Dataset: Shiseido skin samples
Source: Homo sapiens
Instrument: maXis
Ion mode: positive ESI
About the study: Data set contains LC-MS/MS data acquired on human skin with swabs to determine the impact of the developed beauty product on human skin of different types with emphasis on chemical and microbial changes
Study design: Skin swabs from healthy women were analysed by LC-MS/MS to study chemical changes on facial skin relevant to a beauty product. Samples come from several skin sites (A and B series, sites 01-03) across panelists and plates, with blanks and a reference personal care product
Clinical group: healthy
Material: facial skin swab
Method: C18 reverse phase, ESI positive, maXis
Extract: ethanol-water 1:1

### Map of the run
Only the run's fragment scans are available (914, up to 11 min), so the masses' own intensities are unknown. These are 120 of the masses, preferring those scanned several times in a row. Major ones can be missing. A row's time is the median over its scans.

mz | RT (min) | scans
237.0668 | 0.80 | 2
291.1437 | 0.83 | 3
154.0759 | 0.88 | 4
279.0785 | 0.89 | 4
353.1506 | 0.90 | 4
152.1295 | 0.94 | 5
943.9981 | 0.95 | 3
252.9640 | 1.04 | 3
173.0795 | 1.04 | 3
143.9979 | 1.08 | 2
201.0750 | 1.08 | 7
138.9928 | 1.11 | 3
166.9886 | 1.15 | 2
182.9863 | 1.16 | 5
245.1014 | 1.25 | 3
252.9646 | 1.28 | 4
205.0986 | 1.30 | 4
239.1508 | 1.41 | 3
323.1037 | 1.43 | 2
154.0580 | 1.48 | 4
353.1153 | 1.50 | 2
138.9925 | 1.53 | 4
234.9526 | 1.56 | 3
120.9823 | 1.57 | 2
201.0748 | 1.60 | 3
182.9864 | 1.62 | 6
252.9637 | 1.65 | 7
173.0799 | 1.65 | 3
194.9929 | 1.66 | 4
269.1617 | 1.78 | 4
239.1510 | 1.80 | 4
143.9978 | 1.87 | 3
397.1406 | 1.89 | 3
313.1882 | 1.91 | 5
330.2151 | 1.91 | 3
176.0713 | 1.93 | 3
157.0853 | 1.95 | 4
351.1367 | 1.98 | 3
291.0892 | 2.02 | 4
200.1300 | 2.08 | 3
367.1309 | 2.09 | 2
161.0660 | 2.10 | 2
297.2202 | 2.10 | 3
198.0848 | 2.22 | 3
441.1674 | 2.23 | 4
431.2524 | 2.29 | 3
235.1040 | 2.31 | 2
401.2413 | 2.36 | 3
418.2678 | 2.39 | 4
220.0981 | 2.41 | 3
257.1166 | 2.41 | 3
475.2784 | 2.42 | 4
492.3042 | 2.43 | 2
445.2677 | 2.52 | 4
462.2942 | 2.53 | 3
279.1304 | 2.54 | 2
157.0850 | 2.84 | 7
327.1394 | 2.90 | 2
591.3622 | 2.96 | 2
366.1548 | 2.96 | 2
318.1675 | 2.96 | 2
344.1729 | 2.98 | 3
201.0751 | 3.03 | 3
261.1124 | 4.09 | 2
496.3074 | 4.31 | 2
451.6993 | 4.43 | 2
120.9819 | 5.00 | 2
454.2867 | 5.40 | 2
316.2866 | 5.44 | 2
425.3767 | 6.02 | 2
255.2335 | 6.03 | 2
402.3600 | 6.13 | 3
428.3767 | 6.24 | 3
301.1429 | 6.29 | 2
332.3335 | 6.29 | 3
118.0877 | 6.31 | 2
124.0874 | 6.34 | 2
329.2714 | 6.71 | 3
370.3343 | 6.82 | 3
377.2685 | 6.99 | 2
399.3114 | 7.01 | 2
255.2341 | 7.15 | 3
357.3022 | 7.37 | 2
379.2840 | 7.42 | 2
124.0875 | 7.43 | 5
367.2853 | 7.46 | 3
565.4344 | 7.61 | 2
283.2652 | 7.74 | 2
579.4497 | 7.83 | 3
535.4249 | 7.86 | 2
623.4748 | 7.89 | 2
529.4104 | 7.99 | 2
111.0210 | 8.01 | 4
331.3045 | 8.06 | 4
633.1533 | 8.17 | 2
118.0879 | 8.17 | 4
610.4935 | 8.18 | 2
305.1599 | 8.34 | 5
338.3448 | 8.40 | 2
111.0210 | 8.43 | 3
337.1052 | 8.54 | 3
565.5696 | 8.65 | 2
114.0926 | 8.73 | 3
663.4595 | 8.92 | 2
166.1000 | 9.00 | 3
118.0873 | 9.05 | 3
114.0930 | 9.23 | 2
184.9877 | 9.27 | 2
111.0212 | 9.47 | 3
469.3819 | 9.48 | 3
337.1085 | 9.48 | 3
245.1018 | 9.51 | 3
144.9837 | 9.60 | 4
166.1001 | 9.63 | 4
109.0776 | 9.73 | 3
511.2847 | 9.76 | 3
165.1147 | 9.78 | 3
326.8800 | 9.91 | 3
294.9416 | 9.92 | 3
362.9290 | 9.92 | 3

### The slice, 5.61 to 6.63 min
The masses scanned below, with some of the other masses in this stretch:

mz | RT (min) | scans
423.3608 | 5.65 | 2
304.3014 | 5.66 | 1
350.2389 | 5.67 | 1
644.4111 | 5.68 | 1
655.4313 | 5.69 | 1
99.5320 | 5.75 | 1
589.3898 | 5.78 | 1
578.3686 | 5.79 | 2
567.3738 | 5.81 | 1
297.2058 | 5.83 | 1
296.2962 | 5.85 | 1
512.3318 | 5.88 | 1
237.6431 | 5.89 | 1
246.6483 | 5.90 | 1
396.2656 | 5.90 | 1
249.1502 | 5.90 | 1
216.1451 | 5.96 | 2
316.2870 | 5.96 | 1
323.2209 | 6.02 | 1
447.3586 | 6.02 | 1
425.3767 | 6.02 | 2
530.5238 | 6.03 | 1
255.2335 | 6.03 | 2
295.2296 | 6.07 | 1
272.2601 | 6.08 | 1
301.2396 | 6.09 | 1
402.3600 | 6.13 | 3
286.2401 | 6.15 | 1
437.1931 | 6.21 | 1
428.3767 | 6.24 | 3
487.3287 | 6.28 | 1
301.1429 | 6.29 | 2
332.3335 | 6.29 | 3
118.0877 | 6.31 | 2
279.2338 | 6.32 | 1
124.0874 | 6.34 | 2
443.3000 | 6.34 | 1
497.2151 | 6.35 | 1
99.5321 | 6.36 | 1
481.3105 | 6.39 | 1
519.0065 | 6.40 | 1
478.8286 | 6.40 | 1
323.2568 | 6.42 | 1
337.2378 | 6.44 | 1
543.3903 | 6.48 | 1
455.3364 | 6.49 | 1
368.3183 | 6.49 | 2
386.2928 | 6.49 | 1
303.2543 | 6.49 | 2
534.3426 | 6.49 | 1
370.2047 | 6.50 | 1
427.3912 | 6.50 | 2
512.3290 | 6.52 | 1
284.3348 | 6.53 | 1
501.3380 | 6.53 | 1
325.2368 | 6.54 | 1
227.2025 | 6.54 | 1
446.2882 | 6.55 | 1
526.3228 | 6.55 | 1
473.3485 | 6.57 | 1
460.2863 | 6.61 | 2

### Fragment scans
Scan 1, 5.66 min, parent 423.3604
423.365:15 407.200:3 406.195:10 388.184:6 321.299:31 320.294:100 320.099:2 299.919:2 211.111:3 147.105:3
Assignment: Tentatively CCCCCC=CCC=CCCCCCCCC(=O)NCCC[N+](C)(C)CC(=O)[O-] or a related isomer (C25H46N2O3, [M+H]+).
Peak formulas, by exact mass:
- m/z 320.294 C21H38NO+

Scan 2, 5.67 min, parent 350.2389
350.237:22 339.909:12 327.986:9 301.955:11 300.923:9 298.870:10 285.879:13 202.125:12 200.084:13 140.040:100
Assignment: Tentative composition C17H36NO4S+. A better scan would help confirm this. Some main peaks are unassigned, so the spectrum may be mixed.

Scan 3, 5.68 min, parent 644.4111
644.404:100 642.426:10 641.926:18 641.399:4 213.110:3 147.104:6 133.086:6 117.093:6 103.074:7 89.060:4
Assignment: By mass alone: 117.093 C6H13O2+, 89.060 C4H9O2+. Often a marker: 89.060 (polyethylene glycol unit); isomers are possible.

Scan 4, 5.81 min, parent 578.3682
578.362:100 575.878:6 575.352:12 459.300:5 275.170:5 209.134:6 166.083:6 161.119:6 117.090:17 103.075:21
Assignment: Candidate ion formulas, none certain: C32H52NO8+ 0.09.

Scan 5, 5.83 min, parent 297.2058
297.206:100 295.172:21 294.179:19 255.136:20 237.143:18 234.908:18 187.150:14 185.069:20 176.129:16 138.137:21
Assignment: The ion is C15H30NaO4+. Another ion of the same compound would help confirm this.

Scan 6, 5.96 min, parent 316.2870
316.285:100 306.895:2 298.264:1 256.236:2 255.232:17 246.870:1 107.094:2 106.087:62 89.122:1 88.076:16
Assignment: [M+H]+ of C18H37NO3; probably N,N-bis(2-hydroxyethyl)tetradecanamide, CCCCCCCCCCCCCC(=O)N(CCO)CCO or a near isomer. Likely class: Fatty Acyls.
Peak formulas, by exact mass:
- m/z 316.285 precursor
- m/z 255.232 C16H31O2+ loss of C2H7NO
- m/z 106.087 C4H12NO2+
- m/z 88.076 C4H10NO+

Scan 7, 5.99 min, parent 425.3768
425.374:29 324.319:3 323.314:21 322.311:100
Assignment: Tentatively CCCCCCCCC=CCCCCCCCC(=O)NCCC[N+](C)(C)CC(=O)[O-] or a related isomer (C25H48N2O3, [M+H]+).
Peak formulas, by exact mass:
- m/z 425.374 precursor
- m/z 322.311 C21H40NO+

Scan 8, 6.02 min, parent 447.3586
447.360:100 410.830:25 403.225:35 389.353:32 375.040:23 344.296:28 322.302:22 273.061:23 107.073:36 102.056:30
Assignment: Comes out with scan 7, and together they fit one molecule, C25H48N2O3, as [M+H]+ there and [M+Na]+ here. So this ion is probably C25H48N2NaO3+.

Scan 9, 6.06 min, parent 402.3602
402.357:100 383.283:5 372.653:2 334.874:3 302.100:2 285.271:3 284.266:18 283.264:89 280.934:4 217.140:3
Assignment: Tentatively 2-hexadecanoyloxyethyl-bis(2-hydroxyethyl)-methylazanium, CCCCCCCCCCCCCCCC(=O)OCC[N+](C)(CCO)CCO or a related isomer (C23H48NO4, [M]+). A better scan would help confirm this.
Peak formulas, by exact mass:
- m/z 402.357 precursor
- m/z 283.264 C18H35O2+

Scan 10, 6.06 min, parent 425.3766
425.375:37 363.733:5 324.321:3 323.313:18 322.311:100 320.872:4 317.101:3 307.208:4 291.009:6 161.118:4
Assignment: Tentatively CCCCCCCCC=CCCCCCCCC(=O)NCCC[N+](C)(C)CC(=O)[O-] or a related isomer (C25H48N2O3, [M+H]+). A better scan would help confirm this.
Peak formulas, by exact mass:
- m/z 425.375 precursor
- m/z 322.311 C21H40NO+
- m/z 161.118 C8H17O3+

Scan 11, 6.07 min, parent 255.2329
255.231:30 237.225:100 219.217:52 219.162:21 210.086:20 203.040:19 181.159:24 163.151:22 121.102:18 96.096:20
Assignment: The ion is C16H31O2+.

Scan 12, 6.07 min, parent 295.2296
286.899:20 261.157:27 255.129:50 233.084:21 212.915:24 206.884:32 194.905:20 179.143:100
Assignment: Tentative composition C18H31O3+. A better scan would help confirm this.

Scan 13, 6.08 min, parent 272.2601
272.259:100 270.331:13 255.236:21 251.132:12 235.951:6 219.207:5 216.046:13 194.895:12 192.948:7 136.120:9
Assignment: Tentative composition C16H34NO2+. A better scan would help confirm this.

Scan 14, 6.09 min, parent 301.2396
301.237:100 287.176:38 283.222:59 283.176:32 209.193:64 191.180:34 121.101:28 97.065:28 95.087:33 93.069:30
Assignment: Tentative composition C17H33O4+. A better scan would help confirm this.

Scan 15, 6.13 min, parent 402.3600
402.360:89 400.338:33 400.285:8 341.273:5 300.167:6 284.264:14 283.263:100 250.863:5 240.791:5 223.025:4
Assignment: Tentatively 2-hexadecanoyloxyethyl-bis(2-hydroxyethyl)-methylazanium, CCCCCCCCCCCCCCCC(=O)OCC[N+](C)(CCO)CCO or a related isomer (C23H48NO4, [M]+). A better scan would help confirm this.
Peak formulas, by exact mass:
- m/z 402.360 precursor
- m/z 283.263 C18H35O2+

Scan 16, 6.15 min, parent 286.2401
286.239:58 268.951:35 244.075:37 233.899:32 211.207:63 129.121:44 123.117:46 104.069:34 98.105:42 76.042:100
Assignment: The ion is C16H32NO3+. A better scan would help confirm this. Some main peaks are unassigned, so the spectrum may be mixed.

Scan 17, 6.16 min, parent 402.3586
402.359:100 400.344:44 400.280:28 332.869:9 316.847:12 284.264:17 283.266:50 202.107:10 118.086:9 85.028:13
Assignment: The ion is C23H48NO4+. A better scan would help confirm this.

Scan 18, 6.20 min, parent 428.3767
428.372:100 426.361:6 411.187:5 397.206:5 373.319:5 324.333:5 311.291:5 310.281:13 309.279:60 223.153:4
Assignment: Tentative composition C25H50NO4+.
Candidates for C25H50NO4 [M]+, with the chance of each:
- CCCCCCCCC=CCCCCCCCC(=O)OCC[N+](C)(CCO)CCO, p=7%
- CCCCCCCCC=CCCCCCCCC(=O)OCC[N+](C)(C)CC(O)CO, p=5%
- something else, p=88%
Peak formulas, by exact mass:
- m/z 428.372 precursor
- m/z 311.291 C20H39O2+
- m/z 309.279 C20H37O2+

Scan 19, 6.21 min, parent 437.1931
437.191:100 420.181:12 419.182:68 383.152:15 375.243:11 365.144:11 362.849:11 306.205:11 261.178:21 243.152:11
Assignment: Losses from the precursor: H2O to 419.182.

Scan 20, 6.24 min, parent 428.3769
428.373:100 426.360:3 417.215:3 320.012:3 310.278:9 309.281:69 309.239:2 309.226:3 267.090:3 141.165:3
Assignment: The ion is C25H50NO4+. A better scan would help confirm this.
Peak formulas, by exact mass:
- m/z 428.373 precursor
- m/z 309.281 C20H37O2+

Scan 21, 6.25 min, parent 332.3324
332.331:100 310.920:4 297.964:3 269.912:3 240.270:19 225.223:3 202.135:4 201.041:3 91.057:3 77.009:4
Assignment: [M]+ of C23H42N: Benzyl-dimethyl-tetradecylammonium, CCCCCCCCCCCCCC[N+](C)(C)Cc1ccccc1, or an isomer much like it.

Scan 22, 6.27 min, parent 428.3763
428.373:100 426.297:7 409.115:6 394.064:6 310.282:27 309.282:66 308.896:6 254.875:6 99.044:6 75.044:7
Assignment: The ion is C25H50NO4+. A better scan would help confirm this.
Peak formulas, by exact mass:
- m/z 428.373 precursor
- m/z 309.282 C20H37O2+
- m/z 99.044 C5H7O2+
- m/z 75.044 C3H7O2+

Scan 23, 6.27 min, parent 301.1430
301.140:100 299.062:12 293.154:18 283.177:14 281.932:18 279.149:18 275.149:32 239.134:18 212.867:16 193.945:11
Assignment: The ion is C16H22NaO4+. Another ion of the same compound would help confirm this. Some main peaks are unassigned, so the spectrum may be mixed.

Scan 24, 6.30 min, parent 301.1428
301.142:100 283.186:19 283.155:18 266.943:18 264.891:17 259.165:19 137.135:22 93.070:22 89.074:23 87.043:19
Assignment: The ion is C16H22NaO4+. Another ion of the same compound would help confirm this.

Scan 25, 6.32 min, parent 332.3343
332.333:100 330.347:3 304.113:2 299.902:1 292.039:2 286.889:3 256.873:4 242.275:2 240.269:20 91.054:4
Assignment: [M]+ of C23H42N: Benzyl-dimethyl-tetradecylammonium, CCCCCCCCCCCCCC[N+](C)(C)Cc1ccccc1, or an isomer much like it. Likely class: Benzene and substituted derivatives. A better scan would help confirm this.
Candidates, with the chance of each:
- Benzyl-dimethyl-tetradecylammonium, CCCCCCCCCCCCCC[N+](C)(C)Cc1ccccc1 as [M]+, p=35%
- N-benzylhexadecan-1-amine, CCCCCCCCCCCCCCCCNCc1ccccc1 as [M+H]+, p=7%
- Piptamine(antibiotic), CCCCCCCCCCCCCCCN(C)Cc1ccccc1 as [M+H]+, p=4%
- something else, p=54%
Peak formulas, by exact mass:
- m/z 332.333 precursor
- m/z 240.269 C16H34N+ loss of C7H8
- m/z 91.054 C7H7+

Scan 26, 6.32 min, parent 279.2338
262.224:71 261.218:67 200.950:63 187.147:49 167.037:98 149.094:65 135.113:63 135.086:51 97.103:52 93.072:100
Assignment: By mass alone: 97.103 C7H13+, 93.072 C7H9+.

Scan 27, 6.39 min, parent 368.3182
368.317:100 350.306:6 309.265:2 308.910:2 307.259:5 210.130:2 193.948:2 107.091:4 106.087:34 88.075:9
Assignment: Probably FA 18:2 amide of diethanolamine, C22H41NO3, as [M+H]+.
Peak formulas, by exact mass:
- m/z 368.317 precursor
- m/z 350.306 C22H40NO2+ loss of H2O
- m/z 106.087 C4H12NO2+
- m/z 88.075 C4H10NO+

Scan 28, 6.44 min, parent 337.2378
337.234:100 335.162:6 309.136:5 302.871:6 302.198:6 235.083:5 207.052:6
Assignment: Tentative composition C20H33O4+. A better scan would help confirm this.

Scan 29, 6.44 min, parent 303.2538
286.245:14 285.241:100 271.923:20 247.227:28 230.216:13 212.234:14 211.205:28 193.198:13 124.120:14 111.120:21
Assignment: Probably MG 14:0, C17H34O4, as [M+H]+.

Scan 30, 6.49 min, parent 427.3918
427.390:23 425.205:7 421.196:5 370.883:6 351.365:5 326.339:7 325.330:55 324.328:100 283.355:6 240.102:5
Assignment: Tentatively carboxymethyl-dimethyl-[3-(octadecanoylamino)propyl]azanium, CCCCCCCCCCCCCCCCCC(=O)NCCC[N+](C)(C)CC(=O)[O-] or a related isomer (C25H50N2O3, [M+H]+).
Peak formulas, by exact mass:
- m/z 427.390 precursor
- m/z 351.365 C24H47O+ loss of CH4N2O2
- m/z 326.339 C21H44NO+
- m/z 324.328 C21H42NO+

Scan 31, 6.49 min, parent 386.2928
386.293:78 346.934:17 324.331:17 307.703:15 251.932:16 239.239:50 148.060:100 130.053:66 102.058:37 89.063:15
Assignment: Tentatively N-Palmitoyl glutamic acid, CCCCCCCCCCCCCCCC(=O)NC(CCC(=O)O)C(=O)O or a related isomer (C21H39NO5, [M+H]+).

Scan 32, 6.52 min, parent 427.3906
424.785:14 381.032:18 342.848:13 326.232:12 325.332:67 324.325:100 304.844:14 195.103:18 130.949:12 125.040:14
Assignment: Tentatively carboxymethyl-dimethyl-[3-(octadecanoylamino)propyl]azanium, CCCCCCCCCCCCCCCCCC(=O)NCCC[N+](C)(C)CC(=O)[O-] or a related isomer (C25H50N2O3, [M+H]+). A better scan would help confirm this.
Peak formulas, by exact mass:
- m/z 324.325 C21H42NO+
- m/z 195.103 C11H15O3+

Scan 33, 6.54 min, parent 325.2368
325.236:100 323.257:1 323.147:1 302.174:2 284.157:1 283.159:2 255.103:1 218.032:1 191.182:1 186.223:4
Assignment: Elutes with scan 29, and together they fit one molecule, C17H34O4, as [M+H]+ there and [M+Na]+ here. That would make the ion C17H34NaO4+.

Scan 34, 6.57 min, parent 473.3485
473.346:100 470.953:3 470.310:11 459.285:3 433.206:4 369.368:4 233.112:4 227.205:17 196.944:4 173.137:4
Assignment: Tentative composition C24H50NaO7+. Another ion of the same compound would help confirm this.

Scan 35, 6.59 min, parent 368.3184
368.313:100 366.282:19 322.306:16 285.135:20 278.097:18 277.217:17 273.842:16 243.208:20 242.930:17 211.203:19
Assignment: Tentative composition C22H42NO3+. A better scan would help confirm this. Some main peaks are unassigned, so the spectrum may be mixed.

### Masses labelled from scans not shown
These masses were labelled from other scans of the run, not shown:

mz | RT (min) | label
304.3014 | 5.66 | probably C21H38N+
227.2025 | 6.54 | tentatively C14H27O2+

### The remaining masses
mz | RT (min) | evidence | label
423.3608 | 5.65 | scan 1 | tentatively CCCCCC=CCC=CCCCCCCCC(=O)NCCC[N+](C)(C)CC(=O)[O-] or an isomer, C25H46N2O3 [M+H]+
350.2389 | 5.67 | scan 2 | tentatively C17H36NO4S+ (the spectrum may be mixed)
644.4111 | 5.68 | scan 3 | no label
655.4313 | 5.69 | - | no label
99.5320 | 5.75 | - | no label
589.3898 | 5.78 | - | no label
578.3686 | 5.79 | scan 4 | no label
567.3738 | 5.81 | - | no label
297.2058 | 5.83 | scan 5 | probably C15H30NaO4+
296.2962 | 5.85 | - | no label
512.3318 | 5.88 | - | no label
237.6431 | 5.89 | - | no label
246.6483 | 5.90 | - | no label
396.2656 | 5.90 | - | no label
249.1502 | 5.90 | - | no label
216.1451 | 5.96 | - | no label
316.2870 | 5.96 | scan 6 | likely N,N-bis(2-hydroxyethyl)tetradecanamide or an isomer, C18H37NO3 [M+H]+, usually a lab contaminant
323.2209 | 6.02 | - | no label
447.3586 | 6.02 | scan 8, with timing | probably [M+Na]+ of the molecule that gives 425.3767 (C25H48N2O3), usually a lab contaminant
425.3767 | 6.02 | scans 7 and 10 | tentatively CCCCCCCCC=CCCCCCCCC(=O)NCCC[N+](C)(C)CC(=O)[O-] or an isomer, C25H48N2O3 [M+H]+, usually a lab contaminant
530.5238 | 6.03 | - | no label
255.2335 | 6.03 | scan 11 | probably C16H31O2+
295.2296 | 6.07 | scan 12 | tentatively C18H31O3+
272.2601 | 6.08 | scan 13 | tentatively C16H34NO2+
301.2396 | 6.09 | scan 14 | tentatively C17H33O4+
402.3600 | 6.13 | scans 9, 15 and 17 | tentatively 2-hexadecanoyloxyethyl-bis(2-hydroxyethyl)-methylazanium or an isomer, C23H48NO4 [M]+, usually a lab contaminant
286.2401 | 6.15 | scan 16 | probably C16H32NO3+ (the spectrum may be mixed)
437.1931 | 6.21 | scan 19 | no label
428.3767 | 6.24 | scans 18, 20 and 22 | tentatively C25H50NO4+
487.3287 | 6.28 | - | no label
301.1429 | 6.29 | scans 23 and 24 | probably C16H22NaO4+ (the spectrum may be mixed)
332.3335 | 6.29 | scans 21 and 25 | likely Benzyl-dimethyl-tetradecylammonium or an isomer, C23H42N [M]+, usually a lab contaminant
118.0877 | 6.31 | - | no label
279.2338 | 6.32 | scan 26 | no label
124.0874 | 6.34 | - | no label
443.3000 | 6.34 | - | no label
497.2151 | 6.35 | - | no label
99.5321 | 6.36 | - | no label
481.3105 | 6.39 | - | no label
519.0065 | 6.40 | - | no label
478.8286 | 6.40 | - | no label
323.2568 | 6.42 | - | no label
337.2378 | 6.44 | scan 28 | tentatively C20H33O4+
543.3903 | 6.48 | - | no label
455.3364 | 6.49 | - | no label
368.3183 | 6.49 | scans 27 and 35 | likely FA 18:2 amide of diethanolamine, C22H41NO3 [M+H]+, usually a lab contaminant
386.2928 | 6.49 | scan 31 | tentatively N-Palmitoyl glutamic acid or an isomer, C21H39NO5 [M+H]+
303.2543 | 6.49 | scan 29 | likely MG 14:0, C17H34O4 [M+H]+
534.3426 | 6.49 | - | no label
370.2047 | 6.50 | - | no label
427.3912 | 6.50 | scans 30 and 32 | tentatively carboxymethyl-dimethyl-[3-(octadecanoylamino)propyl]azanium or an isomer, C25H50N2O3 [M+H]+, usually a lab contaminant
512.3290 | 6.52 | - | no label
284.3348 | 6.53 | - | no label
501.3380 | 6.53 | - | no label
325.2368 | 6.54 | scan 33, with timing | probably [M+Na]+ of the molecule that gives 303.2543 (likely MG 14:0)
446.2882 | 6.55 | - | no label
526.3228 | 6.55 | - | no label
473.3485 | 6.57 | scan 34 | tentatively C24H50NaO7+
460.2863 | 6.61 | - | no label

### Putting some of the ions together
- At 6.02 min, 2 masses probably come from one molecule, tentatively CCCCCCCCC=CCCCCCCCC(=O)NCCC[N+](C)(C)CC(=O)[O-] or an isomer (C25H48N2O3), usually a lab contaminant: 425.3767 [M+H]+ and 447.3586 [M+Na]+.
- At 6.49 min, 2 masses probably come from one molecule, likely MG 14:0 (C17H34O4): 303.2543 [M+H]+ and 325.2368 [M+Na]+.